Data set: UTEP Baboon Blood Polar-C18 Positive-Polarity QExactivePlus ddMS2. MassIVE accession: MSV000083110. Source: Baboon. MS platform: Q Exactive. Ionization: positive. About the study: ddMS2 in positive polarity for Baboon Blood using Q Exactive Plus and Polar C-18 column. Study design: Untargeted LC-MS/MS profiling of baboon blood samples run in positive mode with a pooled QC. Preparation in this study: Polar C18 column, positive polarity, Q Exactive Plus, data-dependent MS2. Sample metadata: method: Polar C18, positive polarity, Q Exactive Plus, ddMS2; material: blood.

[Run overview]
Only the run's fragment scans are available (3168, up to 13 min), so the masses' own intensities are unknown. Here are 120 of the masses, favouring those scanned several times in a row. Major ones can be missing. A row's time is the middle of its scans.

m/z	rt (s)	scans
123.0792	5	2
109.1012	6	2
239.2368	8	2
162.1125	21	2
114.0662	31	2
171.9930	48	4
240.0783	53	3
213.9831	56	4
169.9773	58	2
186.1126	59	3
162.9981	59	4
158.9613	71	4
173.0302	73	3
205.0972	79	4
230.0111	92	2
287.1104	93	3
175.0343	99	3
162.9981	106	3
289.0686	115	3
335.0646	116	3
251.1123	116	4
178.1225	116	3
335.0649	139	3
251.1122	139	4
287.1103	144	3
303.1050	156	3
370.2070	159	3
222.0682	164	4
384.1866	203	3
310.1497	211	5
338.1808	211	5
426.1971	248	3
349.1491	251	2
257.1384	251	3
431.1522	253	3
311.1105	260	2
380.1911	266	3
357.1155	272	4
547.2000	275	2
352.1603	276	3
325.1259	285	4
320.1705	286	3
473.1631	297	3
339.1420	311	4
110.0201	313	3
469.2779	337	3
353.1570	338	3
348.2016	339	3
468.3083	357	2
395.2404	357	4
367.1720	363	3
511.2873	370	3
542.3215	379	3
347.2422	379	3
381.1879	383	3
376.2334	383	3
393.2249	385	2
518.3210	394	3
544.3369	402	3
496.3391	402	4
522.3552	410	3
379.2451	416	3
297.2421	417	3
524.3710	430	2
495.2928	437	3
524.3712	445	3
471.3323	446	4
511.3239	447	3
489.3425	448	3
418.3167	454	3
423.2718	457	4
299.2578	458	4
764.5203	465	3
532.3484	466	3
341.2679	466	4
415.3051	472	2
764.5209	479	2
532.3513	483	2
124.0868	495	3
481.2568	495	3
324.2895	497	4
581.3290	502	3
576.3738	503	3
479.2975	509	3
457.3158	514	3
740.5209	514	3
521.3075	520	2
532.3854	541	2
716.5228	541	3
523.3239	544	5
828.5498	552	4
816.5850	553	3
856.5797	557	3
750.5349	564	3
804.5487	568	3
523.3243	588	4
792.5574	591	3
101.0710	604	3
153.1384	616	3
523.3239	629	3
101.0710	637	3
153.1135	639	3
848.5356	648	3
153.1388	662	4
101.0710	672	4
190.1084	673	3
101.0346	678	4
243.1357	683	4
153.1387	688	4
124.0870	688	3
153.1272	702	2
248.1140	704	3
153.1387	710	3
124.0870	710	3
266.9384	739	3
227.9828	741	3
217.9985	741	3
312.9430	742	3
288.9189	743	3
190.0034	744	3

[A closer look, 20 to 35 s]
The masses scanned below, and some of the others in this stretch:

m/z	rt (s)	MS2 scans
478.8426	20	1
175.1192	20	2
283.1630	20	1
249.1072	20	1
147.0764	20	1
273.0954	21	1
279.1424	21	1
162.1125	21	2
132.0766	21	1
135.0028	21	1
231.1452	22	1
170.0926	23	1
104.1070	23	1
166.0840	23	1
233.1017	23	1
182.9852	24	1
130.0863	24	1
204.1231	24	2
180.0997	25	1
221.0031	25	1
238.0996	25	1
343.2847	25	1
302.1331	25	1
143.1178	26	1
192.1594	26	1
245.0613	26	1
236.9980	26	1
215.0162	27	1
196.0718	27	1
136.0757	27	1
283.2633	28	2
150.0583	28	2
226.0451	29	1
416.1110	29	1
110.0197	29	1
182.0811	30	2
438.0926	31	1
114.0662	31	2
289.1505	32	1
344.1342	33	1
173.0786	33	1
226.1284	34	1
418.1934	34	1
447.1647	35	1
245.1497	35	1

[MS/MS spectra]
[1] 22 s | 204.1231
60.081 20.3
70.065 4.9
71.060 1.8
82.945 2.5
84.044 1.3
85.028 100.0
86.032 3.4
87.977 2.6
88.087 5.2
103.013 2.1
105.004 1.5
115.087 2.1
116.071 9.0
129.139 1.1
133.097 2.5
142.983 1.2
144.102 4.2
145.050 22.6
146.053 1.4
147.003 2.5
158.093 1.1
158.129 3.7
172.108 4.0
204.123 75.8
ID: [M]+, C9H18NO4, CC(=O)OC(CC(=O)O)C[N+](C)(C)C, Acetylcarnitine [level 2] In shorthand, CAR 2:0.
Peak formulas, by exact mass:
- 60.081 C3H10N+ protonated trimethylamine
- 85.028 C4H5O2+ acylcarnitine marker
- 144.102 C7H14NO2+ (loss of C2H4O2)
- 145.050 C6H9O4+ (*CC(CC(=O)O)OC(C)=O)
- 204.123 C9H18NO4+ precursor

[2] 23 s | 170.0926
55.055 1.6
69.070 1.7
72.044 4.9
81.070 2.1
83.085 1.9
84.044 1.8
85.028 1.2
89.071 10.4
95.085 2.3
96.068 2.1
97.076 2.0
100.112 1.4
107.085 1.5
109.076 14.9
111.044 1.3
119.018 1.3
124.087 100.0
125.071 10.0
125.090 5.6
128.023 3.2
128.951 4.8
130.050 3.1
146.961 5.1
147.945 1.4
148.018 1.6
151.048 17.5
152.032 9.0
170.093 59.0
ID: [M+H]+ of C7H11N3O2. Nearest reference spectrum 1-Methyl-L-histidine, Cn1cnc(CC(N)C(=O)O)c1; the fit is partial, so an isomer is as likely. Could also be 3-methylhistidine (Cn1cncc1CC(N)C(=O)O).
Peak formulas, by exact mass:
- 72.044 C3H6NO+ (loss of C4H6N2O)
- 89.071 C3H9N2O+ (loss of C4H3NO)
- 97.076 C5H9N2+ (loss of C2H3NO2)
- 109.076 C6H9N2+ (loss of CH3NO2)
- 124.087 C6H10N3+ (loss of CH2O2)
- 125.071 C6H9N2O+ (loss of CH3NO)
- 170.093 C7H12N3O2+ precursor

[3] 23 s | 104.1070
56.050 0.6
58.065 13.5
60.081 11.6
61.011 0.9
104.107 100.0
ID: Best structure, with high confidence: Choline, C[N+](C)(C)CCO (C5H14NO, [M]+). Class: Organonitrogen compounds.
Peak formulas, by exact mass:
- 56.050 C3H6N+
- 58.065 C3H8N+ dimethyliminium
- 60.081 C3H10N+ protonated trimethylamine
- 104.107 C5H14NO+ precursor
Structure candidates for C5H14NO [M]+, most likely first:
- Choline, C[N+](C)(C)CCO, p=92%
- not listed, p=8%

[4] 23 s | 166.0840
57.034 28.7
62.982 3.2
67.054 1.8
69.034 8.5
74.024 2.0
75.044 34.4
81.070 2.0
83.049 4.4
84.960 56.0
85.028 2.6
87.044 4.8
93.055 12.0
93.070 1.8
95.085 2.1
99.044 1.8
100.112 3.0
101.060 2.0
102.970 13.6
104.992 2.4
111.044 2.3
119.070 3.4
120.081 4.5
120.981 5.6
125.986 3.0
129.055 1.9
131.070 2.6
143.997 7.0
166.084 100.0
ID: Best ion formula, uncertain: C7H13NNaO2+. This ion alone may not settle the call.
Peak formulas, by exact mass:
- 57.034 C3H5O+ (loss of C4H8NNaO)
- 69.034 C4H5O+ (loss of C3H8NNaO)
- 75.044 C3H7O2+ (loss of C4H6NNa)
- 83.049 C5H7O+ (loss of C2H6NNaO)
- 85.028 C4H5O2+ (loss of C3H8NNa)
- 87.044 C4H7O2+ (loss of C3H6NNa)
- 111.044 C6H7O2+
- 166.084 C7H13NNaO2+ precursor

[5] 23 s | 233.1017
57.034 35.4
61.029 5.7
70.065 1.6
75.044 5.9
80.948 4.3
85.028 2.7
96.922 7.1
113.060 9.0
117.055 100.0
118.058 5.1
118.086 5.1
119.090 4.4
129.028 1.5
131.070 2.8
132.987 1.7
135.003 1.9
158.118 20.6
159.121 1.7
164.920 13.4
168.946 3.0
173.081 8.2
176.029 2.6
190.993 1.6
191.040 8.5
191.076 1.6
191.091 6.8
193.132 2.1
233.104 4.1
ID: Composition C10H17O6+; not identified further.
Peak formulas, by exact mass:
- 57.034 C3H5O+ (loss of C7H12O5)
- 61.029 C2H5O2+ (loss of C8H12O4)
- 75.044 C3H7O2+ (loss of C7H10O4)
- 113.060 C6H9O2+ (loss of C4H8O4)
- 117.055 C5H9O3+ (loss of C5H8O3)
- 173.081 C8H13O4+ (loss of C2H4O2)
- 191.091 C8H15O5+ (loss of C2H2O)
- 233.104 C10H17O6+ precursor

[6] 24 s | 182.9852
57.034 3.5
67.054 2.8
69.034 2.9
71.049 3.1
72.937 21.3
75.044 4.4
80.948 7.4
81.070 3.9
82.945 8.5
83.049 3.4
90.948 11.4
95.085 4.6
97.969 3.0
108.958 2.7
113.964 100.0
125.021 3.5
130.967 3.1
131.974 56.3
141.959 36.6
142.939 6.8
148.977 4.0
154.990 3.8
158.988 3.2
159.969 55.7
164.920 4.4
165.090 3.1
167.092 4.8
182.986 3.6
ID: Likely inorganic or metal-containing ion.

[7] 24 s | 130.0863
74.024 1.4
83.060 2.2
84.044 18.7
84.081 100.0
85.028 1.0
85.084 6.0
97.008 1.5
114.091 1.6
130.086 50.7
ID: Tentatively Pipecolic acid, O=C(O)C1CCCCN1 (C6H11NO2, [M+H]+).
Peak formulas, by exact mass:
- 84.044 C4H6NO+ (loss of C2H6O)
- 84.081 C5H10N+ (loss of CH2O2)
- 130.086 C6H12NO2+ precursor
Structure candidates for C6H11NO2 [M+H]+, most likely first:
- Pipecolic acid, O=C(O)C1CCCCN1, p=69%
- not listed, p=31%

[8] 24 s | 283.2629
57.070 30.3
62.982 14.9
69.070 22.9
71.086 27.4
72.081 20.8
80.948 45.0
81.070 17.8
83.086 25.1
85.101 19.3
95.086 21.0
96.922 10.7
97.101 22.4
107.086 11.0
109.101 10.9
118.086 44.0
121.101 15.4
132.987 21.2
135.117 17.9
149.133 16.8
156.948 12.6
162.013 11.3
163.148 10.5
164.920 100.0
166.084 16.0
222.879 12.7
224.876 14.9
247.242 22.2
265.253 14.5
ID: Composition C18H35O2+; not identified further. Much of the strong signal is not assigned to this ion.

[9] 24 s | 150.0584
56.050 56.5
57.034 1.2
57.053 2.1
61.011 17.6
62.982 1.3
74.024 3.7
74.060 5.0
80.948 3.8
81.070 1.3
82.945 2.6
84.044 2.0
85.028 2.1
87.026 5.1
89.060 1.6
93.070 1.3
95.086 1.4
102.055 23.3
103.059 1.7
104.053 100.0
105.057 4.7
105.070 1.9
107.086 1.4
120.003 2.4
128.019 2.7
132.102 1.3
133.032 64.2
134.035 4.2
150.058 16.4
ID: C5H11NO2S, seen as [M+H]+. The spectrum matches Methionine, CSCCC(N)C(=O)O (MSI level 2).
Peak formulas, by exact mass:
- 56.050 C3H6N+ (loss of C2H6O2S)
- 61.011 C2H5S+ (loss of C3H7NO2)
- 74.024 C2H4NO2+ (loss of C3H8S)
- 74.060 C3H8NO+ (loss of C2H4OS)
- 84.044 C4H6NO+
- 85.028 C4H5O2+
- 87.026 C4H7S+ (loss of CH5NO2)
- 102.055 C4H8NO2+ (loss of CH4S)
- 104.053 C4H10NS+ (loss of CH2O2)
- 133.032 C5H9O2S+ (loss of NH3)
- 150.058 C5H12NO2S+ precursor

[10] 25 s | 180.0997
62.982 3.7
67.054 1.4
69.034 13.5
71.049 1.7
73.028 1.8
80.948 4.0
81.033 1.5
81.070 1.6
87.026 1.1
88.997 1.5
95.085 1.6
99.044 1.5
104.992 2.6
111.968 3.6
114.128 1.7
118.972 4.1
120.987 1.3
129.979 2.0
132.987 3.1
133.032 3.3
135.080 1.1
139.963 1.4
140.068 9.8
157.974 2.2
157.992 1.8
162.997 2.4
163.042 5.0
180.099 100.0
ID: Best ion formula, uncertain: C8H15NNaO2+. This ion alone may not settle the call.

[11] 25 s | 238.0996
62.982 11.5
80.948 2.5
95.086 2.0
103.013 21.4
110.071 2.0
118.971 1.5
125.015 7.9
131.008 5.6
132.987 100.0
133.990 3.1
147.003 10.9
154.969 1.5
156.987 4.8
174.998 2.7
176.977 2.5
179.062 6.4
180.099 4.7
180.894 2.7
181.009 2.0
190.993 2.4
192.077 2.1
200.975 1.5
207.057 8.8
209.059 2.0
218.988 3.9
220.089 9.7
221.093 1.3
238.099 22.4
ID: Best ion formula, uncertain: C13H17ClNO+. Much of the strong signal is not assigned to this ion.

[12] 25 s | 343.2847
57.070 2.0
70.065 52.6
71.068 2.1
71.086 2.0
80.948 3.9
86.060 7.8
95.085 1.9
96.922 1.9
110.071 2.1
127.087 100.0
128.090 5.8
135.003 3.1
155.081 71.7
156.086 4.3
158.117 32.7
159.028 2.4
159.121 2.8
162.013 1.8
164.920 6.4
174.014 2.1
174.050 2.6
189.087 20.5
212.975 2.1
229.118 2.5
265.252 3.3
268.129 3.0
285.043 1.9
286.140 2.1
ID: Small ions: 127.087 C6H11N2O+, 86.060 C4H8NO+, 70.065 C4H8N+. Possible markers: 70.065 (proline immonium).

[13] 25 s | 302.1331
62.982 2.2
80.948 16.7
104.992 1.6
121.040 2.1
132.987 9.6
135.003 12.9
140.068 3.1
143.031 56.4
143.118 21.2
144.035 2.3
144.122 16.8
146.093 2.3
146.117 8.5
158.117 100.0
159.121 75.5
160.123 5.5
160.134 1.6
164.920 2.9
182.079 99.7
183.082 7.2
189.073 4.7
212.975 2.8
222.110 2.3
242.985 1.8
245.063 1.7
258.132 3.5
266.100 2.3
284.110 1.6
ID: Small ions: 158.117 C8H16NO2+, 146.117 C7H16NO2+, 143.118 C7H15N2O+.

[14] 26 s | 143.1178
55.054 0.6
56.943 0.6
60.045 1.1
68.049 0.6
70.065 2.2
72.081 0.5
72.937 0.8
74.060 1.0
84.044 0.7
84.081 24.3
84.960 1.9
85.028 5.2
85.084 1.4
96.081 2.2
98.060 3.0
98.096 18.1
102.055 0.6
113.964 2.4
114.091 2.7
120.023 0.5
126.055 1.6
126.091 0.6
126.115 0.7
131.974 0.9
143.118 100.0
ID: Composition C7H15N2O+; not identified further.
Peak formulas, by exact mass:
- 60.045 C2H6NO+ (loss of C5H9N)
- 70.065 C4H8N+ (loss of C3H7NO)
- 74.060 C3H8NO+ (loss of C4H7N)
- 84.081 C5H10N+ (loss of C2H5NO)
- 96.081 C6H10N+ (loss of CH5NO)
- 98.060 C5H8NO+ (loss of C2H7N)
- 98.096 C6H12N+ (loss of CH3NO)
- 114.091 C6H12NO+ (loss of CH3N)
- 143.118 C7H15N2O+ precursor
Structure candidates for C7H16N2O2 [M+H-H2O]+, most likely first:
- N-Methyllysine, CNCCCCC(N)C(=O)O, p=22%
- not listed, p=78%

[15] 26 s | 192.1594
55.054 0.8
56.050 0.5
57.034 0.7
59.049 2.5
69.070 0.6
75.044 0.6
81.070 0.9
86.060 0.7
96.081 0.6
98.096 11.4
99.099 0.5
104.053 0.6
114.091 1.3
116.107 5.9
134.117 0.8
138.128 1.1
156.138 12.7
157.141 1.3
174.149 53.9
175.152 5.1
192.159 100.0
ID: Triisopropanolamine, C9H21NO3, [M+H]+, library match (level 2). SMILES CC(O)CN(CC(C)O)CC(C)O.
Peak formulas, by exact mass:
- 59.049 C3H7O+ (loss of C6H15NO2)
- 81.070 C6H9+
- 96.081 C6H10N+
- 98.096 C6H12N+
- 114.091 C6H12NO+
- 116.107 C6H14NO+ (loss of C3H8O2)
- 138.128 C9H16N+ (loss of 3 H2O)
- 156.138 C9H18NO+ (loss of 2 H2O)
- 174.149 C9H20NO2+ (loss of H2O)
- 192.159 C9H22NO3+ precursor

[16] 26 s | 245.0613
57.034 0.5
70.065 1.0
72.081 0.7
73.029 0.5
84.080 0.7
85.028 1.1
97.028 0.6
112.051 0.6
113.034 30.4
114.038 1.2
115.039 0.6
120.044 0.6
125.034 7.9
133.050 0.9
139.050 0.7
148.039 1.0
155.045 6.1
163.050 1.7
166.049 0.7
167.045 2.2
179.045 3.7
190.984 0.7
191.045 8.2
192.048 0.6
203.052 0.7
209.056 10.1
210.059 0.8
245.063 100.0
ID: Unknown.

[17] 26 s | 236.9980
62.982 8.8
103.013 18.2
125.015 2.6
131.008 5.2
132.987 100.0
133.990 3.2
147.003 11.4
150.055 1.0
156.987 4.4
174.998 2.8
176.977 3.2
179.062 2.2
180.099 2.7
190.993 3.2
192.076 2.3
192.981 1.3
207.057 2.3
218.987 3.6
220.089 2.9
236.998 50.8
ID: Candidate ion formulas, none certain: C8H10ClO4S+, score 0.09.

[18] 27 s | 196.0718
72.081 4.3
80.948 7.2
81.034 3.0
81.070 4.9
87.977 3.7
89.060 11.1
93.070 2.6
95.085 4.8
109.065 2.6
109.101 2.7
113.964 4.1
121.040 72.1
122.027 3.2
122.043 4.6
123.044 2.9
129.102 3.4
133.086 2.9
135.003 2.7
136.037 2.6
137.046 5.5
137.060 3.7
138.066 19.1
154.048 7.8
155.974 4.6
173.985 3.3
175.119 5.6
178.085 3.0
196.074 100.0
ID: Precursor loses C2H5NO2 to 121.040. Small ions: 138.066 C6H8N3O+, 137.046 C5H5N4O+, 89.060 C4H9O2+, 81.070 C6H9+, 72.081 C4H10N+. Possible markers: 89.060 (polyethylene glycol unit). Candidate ion formulas, none certain: C8H10N3O3+, score 0.41.

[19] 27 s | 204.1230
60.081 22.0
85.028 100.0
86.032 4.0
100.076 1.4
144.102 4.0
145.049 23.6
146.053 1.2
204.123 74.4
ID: C9H18NO4, seen as [M]+. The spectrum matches Acetylcarnitine, CC(=O)OC(CC(=O)O)C[N+](C)(C)C (MSI level 2). Shorthand CAR 2:0.
Peak formulas, by exact mass:
- 60.081 C3H10N+ protonated trimethylamine
- 85.028 C4H5O2+ acylcarnitine marker
- 144.102 C7H14NO2+ (loss of C2H4O2)
- 145.049 C6H9O4+ (*CC(CC(=O)O)OC(C)=O)
- 204.123 C9H18NO4+ precursor

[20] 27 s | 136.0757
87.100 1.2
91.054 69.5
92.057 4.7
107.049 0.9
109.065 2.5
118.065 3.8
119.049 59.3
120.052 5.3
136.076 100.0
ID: Composition C8H10NO+; not identified further. Possibly formed in the source.
Peak formulas, by exact mass:
- 91.054 C7H7+ (loss of CH3NO)
- 118.065 C8H8N+ (loss of H2O)
- 119.049 C8H7O+ (loss of NH3)
- 136.076 C8H10NO+ precursor

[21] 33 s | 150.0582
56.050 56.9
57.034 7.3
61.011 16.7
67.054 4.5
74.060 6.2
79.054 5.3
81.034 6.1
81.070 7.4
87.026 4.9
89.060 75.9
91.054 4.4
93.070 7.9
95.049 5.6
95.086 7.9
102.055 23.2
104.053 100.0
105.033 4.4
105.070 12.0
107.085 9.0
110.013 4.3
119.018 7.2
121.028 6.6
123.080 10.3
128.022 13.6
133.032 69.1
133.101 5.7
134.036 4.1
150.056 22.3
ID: [M+H]+ of C5H11NO2S. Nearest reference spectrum Methionine, CSCCC(N)C(=O)O; the fit is partial, so an isomer is as likely.
Peak formulas, by exact mass:
- 56.050 C3H6N+ (loss of C2H6O2S)
- 61.011 C2H5S+ (loss of C3H7NO2)
- 74.060 C3H8NO+ (loss of C2H4OS)
- 87.026 C4H7S+ (loss of CH5NO2)
- 102.055 C4H8NO2+ (loss of CH4S)
- 104.053 C4H10NS+ (loss of CH2O2)
- 133.032 C5H9O2S+ (loss of NH3)

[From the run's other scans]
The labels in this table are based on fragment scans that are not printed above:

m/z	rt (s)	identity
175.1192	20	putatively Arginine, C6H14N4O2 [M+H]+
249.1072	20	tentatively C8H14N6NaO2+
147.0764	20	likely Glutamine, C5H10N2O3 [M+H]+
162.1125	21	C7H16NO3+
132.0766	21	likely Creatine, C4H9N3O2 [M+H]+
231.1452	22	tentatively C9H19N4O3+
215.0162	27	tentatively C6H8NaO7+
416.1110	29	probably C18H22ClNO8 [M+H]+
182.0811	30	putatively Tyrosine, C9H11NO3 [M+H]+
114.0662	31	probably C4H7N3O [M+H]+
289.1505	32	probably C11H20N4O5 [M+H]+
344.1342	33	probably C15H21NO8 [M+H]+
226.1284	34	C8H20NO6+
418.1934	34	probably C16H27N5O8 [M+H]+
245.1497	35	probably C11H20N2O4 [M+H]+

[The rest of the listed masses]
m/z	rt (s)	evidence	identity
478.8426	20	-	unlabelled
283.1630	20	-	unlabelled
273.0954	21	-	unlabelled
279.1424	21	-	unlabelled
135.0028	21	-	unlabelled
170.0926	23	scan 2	tentatively 1-Methyl-L-histidine or an isomer, C7H11N3O2 [M+H]+
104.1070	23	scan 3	Choline, C5H14NO [M]+
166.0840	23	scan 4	tentatively C7H13NNaO2+
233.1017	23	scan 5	C10H17O6+
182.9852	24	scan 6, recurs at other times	probably an inorganic or metal-containing ion (perhaps background, or a peak's tail)
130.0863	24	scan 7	tentatively Pipecolic acid, C6H11NO2 [M+H]+
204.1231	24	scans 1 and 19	putatively Acetylcarnitine, C9H18NO4 [M]+
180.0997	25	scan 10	tentatively C8H15NNaO2+
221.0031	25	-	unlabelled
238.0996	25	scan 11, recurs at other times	tentatively C13H17ClNO+ (the spectrum may be mixed) (perhaps background, or a peak's tail)
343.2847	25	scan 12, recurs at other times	unlabelled (perhaps background, or a peak's tail)
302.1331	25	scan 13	unlabelled
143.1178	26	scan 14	C7H15N2O+
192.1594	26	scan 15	putatively Triisopropanolamine, C9H21NO3 [M+H]+, usually a lab contaminant
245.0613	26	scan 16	unlabelled
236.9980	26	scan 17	unlabelled
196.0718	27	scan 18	unlabelled
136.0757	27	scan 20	C8H10NO+
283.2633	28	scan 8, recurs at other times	probably C18H35O2+ (the spectrum may be mixed) (perhaps background, or a peak's tail)
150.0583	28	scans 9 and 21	putatively Methionine, C5H11NO2S [M+H]+
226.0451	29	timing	probably [M+2Na-H]+ of the molecule that gives 182.0811 (putatively Tyrosine)
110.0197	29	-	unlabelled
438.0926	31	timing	probably [M+Na]+ of the molecule that gives 416.1110 (C18H22ClNO8)
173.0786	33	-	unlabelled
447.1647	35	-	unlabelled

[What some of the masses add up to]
- At 29 s, 2 masses probably come from one molecule, C18H22ClNO8: 416.1110 [M+H]+ and 438.0926 [M+Na]+.
- At 30 s, 2 masses probably come from one molecule, putatively Tyrosine (C9H11NO3): 182.0811 [M+H]+ and 226.0451 [M+2Na-H]+.